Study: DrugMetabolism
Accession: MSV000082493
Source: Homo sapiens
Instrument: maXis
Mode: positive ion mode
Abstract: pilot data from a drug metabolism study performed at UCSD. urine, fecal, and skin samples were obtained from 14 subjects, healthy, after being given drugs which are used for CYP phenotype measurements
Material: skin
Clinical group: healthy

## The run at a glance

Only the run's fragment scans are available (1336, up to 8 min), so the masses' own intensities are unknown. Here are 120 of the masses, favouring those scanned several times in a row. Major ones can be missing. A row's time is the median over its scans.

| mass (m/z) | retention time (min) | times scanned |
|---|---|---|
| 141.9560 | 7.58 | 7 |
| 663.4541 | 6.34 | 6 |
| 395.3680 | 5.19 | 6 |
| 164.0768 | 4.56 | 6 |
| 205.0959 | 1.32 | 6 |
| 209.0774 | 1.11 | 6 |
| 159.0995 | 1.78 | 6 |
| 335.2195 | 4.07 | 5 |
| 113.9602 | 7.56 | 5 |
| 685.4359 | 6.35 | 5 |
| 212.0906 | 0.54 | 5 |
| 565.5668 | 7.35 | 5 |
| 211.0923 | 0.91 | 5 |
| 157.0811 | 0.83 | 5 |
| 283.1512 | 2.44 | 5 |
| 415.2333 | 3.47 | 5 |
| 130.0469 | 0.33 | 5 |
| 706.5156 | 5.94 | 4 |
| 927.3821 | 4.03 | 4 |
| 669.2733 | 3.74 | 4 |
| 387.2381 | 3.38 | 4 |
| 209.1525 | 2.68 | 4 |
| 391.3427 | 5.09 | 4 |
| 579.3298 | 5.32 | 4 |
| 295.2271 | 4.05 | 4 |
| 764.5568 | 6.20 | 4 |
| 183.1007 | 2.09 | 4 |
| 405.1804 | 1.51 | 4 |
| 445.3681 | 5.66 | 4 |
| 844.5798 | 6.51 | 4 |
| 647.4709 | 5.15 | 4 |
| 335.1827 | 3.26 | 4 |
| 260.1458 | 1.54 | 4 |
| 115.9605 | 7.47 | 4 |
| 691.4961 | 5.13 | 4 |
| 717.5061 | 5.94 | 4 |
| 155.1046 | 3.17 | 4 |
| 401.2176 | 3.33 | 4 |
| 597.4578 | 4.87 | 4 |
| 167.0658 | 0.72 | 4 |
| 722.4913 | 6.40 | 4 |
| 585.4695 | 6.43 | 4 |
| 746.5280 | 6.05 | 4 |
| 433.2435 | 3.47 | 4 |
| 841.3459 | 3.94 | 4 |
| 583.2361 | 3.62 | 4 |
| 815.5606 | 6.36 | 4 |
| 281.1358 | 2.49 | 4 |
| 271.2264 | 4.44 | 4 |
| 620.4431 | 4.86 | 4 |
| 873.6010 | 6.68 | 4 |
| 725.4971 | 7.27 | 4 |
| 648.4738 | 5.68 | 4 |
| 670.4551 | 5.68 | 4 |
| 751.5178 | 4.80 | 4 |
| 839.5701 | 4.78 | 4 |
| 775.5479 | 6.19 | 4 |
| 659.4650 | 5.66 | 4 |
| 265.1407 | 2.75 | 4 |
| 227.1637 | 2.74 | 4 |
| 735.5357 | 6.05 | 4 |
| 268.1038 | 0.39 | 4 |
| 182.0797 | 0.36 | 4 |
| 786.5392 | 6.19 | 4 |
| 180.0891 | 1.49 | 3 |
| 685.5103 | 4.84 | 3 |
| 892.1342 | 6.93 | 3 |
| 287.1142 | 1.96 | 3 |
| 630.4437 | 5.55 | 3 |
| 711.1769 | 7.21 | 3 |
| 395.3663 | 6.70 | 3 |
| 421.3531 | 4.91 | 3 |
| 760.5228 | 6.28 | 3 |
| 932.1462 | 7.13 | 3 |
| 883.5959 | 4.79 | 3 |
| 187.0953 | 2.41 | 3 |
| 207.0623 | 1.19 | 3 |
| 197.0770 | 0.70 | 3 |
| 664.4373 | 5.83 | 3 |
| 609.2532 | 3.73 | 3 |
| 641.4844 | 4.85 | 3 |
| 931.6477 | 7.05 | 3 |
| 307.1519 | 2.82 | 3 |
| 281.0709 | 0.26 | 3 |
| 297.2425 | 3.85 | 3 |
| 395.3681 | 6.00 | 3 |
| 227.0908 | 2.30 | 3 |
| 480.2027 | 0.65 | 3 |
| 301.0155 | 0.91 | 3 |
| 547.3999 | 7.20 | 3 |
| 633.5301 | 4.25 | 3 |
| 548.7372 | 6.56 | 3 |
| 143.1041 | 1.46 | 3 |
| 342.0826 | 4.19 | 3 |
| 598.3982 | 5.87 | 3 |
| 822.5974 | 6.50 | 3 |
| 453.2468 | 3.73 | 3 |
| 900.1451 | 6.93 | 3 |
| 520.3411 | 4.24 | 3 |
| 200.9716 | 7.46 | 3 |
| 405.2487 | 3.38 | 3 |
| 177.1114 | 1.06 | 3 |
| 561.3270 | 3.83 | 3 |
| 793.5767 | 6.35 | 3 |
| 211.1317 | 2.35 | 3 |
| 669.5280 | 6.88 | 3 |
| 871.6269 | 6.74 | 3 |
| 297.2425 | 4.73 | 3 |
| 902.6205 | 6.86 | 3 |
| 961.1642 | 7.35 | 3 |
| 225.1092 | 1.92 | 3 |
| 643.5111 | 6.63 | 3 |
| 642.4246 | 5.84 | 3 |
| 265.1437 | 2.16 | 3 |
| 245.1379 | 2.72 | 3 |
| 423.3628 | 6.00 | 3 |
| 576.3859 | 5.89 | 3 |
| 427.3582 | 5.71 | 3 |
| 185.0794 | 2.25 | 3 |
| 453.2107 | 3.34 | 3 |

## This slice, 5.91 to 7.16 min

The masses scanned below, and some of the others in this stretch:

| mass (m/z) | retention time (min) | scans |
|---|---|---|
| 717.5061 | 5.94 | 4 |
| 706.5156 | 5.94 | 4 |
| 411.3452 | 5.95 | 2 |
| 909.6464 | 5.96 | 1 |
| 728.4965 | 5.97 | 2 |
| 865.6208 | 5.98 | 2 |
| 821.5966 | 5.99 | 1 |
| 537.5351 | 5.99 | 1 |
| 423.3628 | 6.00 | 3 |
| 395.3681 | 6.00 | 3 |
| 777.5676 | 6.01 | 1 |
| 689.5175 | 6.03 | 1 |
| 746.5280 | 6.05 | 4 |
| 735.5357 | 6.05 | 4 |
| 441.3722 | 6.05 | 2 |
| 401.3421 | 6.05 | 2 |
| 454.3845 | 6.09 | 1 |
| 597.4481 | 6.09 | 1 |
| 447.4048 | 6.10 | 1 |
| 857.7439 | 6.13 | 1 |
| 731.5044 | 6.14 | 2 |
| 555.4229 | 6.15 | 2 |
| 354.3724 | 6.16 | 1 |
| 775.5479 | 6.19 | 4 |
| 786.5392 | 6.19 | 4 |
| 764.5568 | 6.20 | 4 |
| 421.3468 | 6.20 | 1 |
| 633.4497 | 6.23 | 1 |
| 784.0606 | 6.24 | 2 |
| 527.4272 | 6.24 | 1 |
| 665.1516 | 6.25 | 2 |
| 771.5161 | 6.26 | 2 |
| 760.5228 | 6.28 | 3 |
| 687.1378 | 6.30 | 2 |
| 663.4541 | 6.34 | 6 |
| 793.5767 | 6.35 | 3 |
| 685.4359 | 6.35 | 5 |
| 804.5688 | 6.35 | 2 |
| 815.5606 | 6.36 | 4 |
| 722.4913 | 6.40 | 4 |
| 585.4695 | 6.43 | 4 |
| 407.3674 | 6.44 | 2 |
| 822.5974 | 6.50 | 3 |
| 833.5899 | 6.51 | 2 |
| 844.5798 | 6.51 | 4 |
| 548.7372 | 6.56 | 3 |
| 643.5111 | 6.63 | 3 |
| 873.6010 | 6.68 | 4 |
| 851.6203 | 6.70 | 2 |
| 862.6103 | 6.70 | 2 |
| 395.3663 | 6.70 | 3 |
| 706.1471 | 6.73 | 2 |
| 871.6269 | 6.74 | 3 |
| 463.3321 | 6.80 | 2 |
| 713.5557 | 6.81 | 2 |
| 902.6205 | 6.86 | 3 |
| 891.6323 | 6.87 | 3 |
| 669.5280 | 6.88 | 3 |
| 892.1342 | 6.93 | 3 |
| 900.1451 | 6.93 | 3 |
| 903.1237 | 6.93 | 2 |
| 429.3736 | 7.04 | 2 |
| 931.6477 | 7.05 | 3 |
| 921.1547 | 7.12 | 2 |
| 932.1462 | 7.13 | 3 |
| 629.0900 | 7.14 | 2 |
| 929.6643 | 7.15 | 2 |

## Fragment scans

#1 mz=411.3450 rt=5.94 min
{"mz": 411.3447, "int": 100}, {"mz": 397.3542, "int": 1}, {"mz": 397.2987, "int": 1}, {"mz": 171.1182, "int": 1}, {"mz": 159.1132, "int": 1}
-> Tentative composition C23H48NaO4+. Another ion of the same compound would help confirm this.

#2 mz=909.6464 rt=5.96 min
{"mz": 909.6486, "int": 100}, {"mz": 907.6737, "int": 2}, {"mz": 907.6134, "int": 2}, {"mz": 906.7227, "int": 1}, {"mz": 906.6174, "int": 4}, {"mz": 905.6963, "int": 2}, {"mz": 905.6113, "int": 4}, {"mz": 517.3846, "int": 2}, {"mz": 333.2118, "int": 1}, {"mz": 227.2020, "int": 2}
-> Tentative composition C46H94NaO15+. Another ion of the same compound would help confirm this.

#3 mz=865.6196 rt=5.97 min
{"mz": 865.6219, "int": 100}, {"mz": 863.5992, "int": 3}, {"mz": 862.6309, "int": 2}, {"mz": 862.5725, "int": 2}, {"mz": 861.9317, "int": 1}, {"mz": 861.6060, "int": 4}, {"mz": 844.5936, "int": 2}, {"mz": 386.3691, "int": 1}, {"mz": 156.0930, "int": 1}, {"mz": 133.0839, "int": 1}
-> Tentative composition C44H90NaO14+. Another ion of the same compound would help confirm this.

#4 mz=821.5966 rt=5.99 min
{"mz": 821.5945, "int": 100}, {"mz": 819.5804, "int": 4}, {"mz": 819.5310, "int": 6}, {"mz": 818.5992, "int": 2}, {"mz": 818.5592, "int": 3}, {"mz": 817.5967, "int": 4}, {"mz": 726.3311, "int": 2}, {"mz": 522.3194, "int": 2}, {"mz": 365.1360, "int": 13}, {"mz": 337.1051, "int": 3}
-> Ion formula C42H86NaO13+; adduct and structure open. Another ion of the same compound would help confirm this.

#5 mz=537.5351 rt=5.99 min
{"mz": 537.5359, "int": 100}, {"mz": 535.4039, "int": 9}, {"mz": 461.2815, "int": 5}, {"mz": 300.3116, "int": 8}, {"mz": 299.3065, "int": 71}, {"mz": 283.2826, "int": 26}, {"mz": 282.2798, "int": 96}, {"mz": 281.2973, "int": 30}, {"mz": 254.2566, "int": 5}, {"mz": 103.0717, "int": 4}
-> Tentatively N-[2-(hexadecanoylamino)ethyl]hexadecanamide, CCCCCCCCCCCCCCCC(=O)NCCNC(=O)CCCCCCCCCCCCCCC or a related isomer (C34H68N2O2, [M+H]+). A better scan would help confirm this. Estimated probability 0.62.
Peak assignments: m/z 282.2798 C18H36NO+; m/z 299.3065 C18H39N2O+; m/z 537.5359 C34H69N2O2+ precursor

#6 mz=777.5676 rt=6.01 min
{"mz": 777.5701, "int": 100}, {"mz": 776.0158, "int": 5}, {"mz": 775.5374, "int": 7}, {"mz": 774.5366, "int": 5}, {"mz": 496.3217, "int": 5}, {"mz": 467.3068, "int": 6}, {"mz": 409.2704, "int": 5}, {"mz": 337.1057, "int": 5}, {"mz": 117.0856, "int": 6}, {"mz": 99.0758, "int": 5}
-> Ion formula C40H82NaO12+; adduct and structure open. Another ion of the same compound would help confirm this.

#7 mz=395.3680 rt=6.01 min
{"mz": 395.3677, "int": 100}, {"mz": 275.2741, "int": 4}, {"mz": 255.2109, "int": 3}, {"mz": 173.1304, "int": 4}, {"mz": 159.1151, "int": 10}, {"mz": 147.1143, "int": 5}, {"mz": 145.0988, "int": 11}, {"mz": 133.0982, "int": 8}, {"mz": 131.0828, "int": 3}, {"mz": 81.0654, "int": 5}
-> Tentative composition C29H47+. Estimated probability 0.88.
Candidates, with the chance of each: Ikshusterol, CCC(CCC(C)C1CCC2C3C(O)C=C4CC(O)CCC4(C)C3CCC12C)C(C)C as [M+H-2H2O]+ (19%); Stigmast-4-ene-3,6-diol, CCC(CCC(C)C1CCC2C3CC(O)C4=CC(O)CCC4(C)C3CCC12C)C(C)C as [M+H-2H2O]+ (4%); CCC(CCC(C)C1CCC2C3C=CC4=CC=CCC4(C)C3CCC12C)C(C)C as [M+H]+ (4%); other (73%)
Peak assignments: m/z 145.0988 C11H13+; m/z 159.1151 C12H15+; m/z 173.1304 C13H17+; m/z 255.2109 C19H27+ (loss of C10H20); m/z 275.2741 C20H35+ (loss of C9H12); m/z 395.3677 C29H47+ precursor

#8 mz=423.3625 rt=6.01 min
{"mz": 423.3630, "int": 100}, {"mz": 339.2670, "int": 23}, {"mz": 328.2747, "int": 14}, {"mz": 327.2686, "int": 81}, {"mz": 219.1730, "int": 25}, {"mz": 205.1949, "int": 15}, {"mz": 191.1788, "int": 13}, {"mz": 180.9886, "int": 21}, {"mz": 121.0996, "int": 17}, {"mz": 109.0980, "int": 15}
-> C30H47O+; most likely C30H46O as [M+H]+. No structure assigned. Estimated probability 0.81.
Peak assignments: m/z 121.0996 C9H13+; m/z 191.1788 C14H23+; m/z 205.1949 C15H25+; m/z 219.1730 C15H23O+; m/z 327.2686 C23H35O+ (loss of C7H12); m/z 339.2670 C24H35O+ (loss of C6H12); m/z 423.3630 C30H47O+ precursor

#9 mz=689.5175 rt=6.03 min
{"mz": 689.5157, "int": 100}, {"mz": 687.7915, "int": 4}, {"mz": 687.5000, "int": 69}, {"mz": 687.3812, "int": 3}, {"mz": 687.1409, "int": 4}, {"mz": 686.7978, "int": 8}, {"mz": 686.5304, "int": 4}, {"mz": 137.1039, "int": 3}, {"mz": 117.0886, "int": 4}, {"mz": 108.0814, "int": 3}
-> Tentative composition C36H74NaO10+. Another ion of the same compound would help confirm this.

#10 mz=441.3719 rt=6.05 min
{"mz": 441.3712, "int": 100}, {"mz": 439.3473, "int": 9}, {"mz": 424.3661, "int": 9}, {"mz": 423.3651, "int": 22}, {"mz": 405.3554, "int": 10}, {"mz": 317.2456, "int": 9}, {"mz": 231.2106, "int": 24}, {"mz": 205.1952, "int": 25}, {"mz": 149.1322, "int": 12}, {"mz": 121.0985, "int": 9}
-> Tentative composition C30H49O2+.

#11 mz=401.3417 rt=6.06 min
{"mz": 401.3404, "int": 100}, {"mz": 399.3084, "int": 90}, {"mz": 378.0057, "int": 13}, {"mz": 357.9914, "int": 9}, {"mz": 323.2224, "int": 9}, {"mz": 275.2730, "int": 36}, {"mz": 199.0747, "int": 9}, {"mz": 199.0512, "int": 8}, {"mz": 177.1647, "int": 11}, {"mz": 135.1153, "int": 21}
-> Tentative composition C27H45O2+. A better scan would help confirm this.

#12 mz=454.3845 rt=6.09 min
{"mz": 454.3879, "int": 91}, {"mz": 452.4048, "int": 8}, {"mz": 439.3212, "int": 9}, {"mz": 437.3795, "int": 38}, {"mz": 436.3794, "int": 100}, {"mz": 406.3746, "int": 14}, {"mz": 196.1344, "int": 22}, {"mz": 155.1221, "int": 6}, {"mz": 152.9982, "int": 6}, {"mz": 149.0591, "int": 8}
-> Tentative composition C27H52NO4+. A better scan would help confirm this. Estimated probability 0.79.
Peak assignments: m/z 149.0591 C9H9O2+; m/z 196.1344 C11H18NO2+; m/z 436.3794 C27H50NO3+ (loss of H2O); m/z 454.3879 C27H52NO4+ precursor

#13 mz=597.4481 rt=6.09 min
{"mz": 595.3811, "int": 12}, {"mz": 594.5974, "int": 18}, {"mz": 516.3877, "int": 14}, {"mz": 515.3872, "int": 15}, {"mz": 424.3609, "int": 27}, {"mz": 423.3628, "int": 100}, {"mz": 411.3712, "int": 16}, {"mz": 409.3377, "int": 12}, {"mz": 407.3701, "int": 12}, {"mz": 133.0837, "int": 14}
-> Tentative composition C38H61O5+. A better scan would help confirm this.

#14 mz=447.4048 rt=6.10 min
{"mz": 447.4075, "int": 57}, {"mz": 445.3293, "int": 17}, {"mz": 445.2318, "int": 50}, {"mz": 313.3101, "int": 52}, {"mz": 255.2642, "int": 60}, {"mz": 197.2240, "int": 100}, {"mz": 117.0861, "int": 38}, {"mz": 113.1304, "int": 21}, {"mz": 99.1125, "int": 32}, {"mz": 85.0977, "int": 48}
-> Tentative composition C26H55O5+. A better scan would help confirm this. Much of the strong signal is not assigned to this ion.

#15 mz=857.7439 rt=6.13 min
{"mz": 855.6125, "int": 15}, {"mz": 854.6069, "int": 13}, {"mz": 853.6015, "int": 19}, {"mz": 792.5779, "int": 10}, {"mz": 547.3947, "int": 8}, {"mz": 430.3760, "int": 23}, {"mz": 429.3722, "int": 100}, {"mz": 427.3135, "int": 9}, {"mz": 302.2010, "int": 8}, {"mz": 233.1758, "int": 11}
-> Tentative composition C58H97O4+. A better scan would help confirm this. Estimated probability 0.80.
Peak assignments: m/z 233.1758 C12H25O4+; m/z 429.3722 C29H49O2+

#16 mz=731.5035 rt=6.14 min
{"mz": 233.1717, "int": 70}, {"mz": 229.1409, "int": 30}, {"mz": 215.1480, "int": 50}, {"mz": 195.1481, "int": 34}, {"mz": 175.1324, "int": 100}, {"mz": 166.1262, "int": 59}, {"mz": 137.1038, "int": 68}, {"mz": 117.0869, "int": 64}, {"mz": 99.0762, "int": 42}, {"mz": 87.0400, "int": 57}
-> Tentative composition C41H73NaO7P+. Another ion of the same compound would help confirm this. Much of the strong signal is not assigned to this ion.

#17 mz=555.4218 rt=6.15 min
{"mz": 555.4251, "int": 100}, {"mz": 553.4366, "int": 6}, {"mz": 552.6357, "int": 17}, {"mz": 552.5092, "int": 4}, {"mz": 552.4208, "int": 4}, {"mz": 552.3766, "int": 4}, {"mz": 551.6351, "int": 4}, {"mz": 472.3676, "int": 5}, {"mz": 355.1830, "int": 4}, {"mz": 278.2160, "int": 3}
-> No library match. Formula: undetermined.

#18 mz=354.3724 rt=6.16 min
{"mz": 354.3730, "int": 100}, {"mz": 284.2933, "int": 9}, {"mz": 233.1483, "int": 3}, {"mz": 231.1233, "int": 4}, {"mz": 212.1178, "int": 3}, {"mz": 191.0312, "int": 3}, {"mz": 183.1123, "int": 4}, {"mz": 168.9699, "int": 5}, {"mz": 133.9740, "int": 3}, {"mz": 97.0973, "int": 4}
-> Tentative composition C23H48NO+. A better scan would help confirm this.

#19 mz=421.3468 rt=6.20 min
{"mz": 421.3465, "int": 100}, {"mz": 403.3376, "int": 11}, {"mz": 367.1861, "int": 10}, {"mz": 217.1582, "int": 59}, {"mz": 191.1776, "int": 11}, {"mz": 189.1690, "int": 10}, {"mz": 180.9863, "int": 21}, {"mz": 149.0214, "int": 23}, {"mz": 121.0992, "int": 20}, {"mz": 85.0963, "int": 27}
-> Tentative composition C30H45O+.

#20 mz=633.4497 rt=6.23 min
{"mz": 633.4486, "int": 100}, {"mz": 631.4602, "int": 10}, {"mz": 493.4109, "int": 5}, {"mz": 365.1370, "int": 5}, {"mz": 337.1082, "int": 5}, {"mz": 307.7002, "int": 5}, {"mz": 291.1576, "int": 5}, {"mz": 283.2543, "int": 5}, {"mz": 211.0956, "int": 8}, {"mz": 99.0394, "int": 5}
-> Tentative composition C39H62NaO5+. Another ion of the same compound would help confirm this.

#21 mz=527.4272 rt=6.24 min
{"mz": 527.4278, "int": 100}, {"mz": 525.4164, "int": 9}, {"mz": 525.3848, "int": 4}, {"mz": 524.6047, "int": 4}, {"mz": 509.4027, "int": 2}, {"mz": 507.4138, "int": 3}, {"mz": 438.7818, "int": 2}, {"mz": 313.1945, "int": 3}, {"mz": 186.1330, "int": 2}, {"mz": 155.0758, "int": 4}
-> Tentative composition C29H60NaO6+. Another ion of the same compound would help confirm this.

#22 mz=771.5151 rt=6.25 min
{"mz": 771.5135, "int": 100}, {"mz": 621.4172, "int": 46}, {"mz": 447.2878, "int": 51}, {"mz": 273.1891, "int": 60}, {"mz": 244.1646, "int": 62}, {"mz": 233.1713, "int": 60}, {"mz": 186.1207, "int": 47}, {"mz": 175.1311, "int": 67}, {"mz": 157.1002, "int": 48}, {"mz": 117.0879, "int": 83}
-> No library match. Formula: undetermined.

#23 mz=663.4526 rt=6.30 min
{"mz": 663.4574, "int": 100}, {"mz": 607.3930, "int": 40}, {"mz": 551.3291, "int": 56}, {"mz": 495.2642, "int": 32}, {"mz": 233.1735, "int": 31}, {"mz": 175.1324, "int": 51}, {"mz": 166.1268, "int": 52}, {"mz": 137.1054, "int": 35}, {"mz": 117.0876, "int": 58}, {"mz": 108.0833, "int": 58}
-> Ion formula C42H64O4P+; adduct and structure open. A better scan would help confirm this.

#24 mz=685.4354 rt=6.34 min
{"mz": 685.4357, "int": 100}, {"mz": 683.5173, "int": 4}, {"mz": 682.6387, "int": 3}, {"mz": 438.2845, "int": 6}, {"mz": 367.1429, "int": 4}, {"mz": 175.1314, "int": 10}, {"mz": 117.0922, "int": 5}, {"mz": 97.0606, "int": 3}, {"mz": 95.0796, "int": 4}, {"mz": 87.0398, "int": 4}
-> Ion formula C42H63NaO4P+; adduct and structure open. Another ion of the same compound would help confirm this.

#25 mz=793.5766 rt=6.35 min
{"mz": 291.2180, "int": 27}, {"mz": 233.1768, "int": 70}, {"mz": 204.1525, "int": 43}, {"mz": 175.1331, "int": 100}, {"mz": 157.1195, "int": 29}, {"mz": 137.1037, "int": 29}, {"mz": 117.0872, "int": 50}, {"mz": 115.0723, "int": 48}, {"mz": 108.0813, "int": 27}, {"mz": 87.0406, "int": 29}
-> Tentative composition C46H82O8P+. Another ion of the same compound would help confirm this.

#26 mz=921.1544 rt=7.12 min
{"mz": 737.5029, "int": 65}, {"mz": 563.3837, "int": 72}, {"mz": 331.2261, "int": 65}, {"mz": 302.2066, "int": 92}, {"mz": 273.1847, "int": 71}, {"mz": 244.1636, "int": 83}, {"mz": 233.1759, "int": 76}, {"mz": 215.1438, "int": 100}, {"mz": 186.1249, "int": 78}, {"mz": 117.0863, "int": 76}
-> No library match. Formula: undetermined.

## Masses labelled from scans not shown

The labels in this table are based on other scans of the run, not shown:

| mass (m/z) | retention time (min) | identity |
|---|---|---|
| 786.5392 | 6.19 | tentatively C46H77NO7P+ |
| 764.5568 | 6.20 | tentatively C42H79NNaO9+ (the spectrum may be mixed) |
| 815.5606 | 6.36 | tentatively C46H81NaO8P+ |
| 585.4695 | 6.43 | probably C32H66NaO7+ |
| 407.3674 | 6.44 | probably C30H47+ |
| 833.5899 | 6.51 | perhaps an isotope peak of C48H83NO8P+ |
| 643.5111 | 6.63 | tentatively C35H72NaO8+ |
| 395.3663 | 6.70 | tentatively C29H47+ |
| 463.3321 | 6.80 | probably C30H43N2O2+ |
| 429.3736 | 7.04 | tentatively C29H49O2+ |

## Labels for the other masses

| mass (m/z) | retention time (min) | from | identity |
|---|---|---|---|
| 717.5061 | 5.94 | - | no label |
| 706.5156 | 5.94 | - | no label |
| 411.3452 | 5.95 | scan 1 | tentatively C23H48NaO4+ |
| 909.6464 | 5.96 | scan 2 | tentatively C46H94NaO15+ |
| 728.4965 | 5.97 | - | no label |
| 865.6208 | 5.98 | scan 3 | tentatively C44H90NaO14+ |
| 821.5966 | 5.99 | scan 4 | probably C42H86NaO13+ |
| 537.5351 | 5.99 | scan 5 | tentatively N-[2-(hexadecanoylamino)ethyl]hexadecanamide or an isomer, C34H68N2O2 [M+H]+, usually a lab contaminant |
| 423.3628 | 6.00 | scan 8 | probably C30H46O [M+H]+ |
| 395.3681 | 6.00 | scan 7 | tentatively C29H47+ |
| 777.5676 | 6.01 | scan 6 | probably C40H82NaO12+ |
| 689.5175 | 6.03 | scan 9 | tentatively C36H74NaO10+ |
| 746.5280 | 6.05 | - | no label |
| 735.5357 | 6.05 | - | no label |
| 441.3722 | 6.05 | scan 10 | tentatively C30H49O2+ |
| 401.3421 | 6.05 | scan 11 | tentatively C27H45O2+ |
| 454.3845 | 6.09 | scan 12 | tentatively C27H52NO4+ |
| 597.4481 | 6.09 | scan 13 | tentatively C38H61O5+ |
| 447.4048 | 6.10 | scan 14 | tentatively C26H55O5+ (the spectrum may be mixed) |
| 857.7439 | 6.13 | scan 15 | tentatively C58H97O4+ |
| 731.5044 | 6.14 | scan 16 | tentatively C41H73NaO7P+ (the spectrum may be mixed) |
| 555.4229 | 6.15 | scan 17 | no label |
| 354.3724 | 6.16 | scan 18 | tentatively C23H48NO+ |
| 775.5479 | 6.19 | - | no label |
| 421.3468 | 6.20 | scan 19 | tentatively C30H45O+ |
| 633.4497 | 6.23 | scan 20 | tentatively C39H62NaO5+ |
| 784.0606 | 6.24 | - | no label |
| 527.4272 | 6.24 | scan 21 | tentatively C29H60NaO6+ |
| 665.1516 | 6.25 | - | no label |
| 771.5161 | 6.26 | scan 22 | no label |
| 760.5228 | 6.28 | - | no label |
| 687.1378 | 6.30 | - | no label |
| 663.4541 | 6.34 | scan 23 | probably C42H64O4P+ |
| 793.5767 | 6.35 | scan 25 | tentatively C46H82O8P+ |
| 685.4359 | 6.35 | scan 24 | probably C42H63NaO4P+ |
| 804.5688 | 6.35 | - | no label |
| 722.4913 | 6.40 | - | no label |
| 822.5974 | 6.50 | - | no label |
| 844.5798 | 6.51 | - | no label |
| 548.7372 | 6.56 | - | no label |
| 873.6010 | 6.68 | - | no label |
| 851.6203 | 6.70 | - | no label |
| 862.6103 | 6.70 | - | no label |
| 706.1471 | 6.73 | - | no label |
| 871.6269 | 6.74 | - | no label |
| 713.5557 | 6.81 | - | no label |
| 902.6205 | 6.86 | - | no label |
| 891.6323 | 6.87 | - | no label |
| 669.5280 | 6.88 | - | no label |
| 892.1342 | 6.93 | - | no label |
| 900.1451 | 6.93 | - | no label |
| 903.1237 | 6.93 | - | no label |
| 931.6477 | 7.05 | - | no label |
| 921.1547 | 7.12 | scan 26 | no label |
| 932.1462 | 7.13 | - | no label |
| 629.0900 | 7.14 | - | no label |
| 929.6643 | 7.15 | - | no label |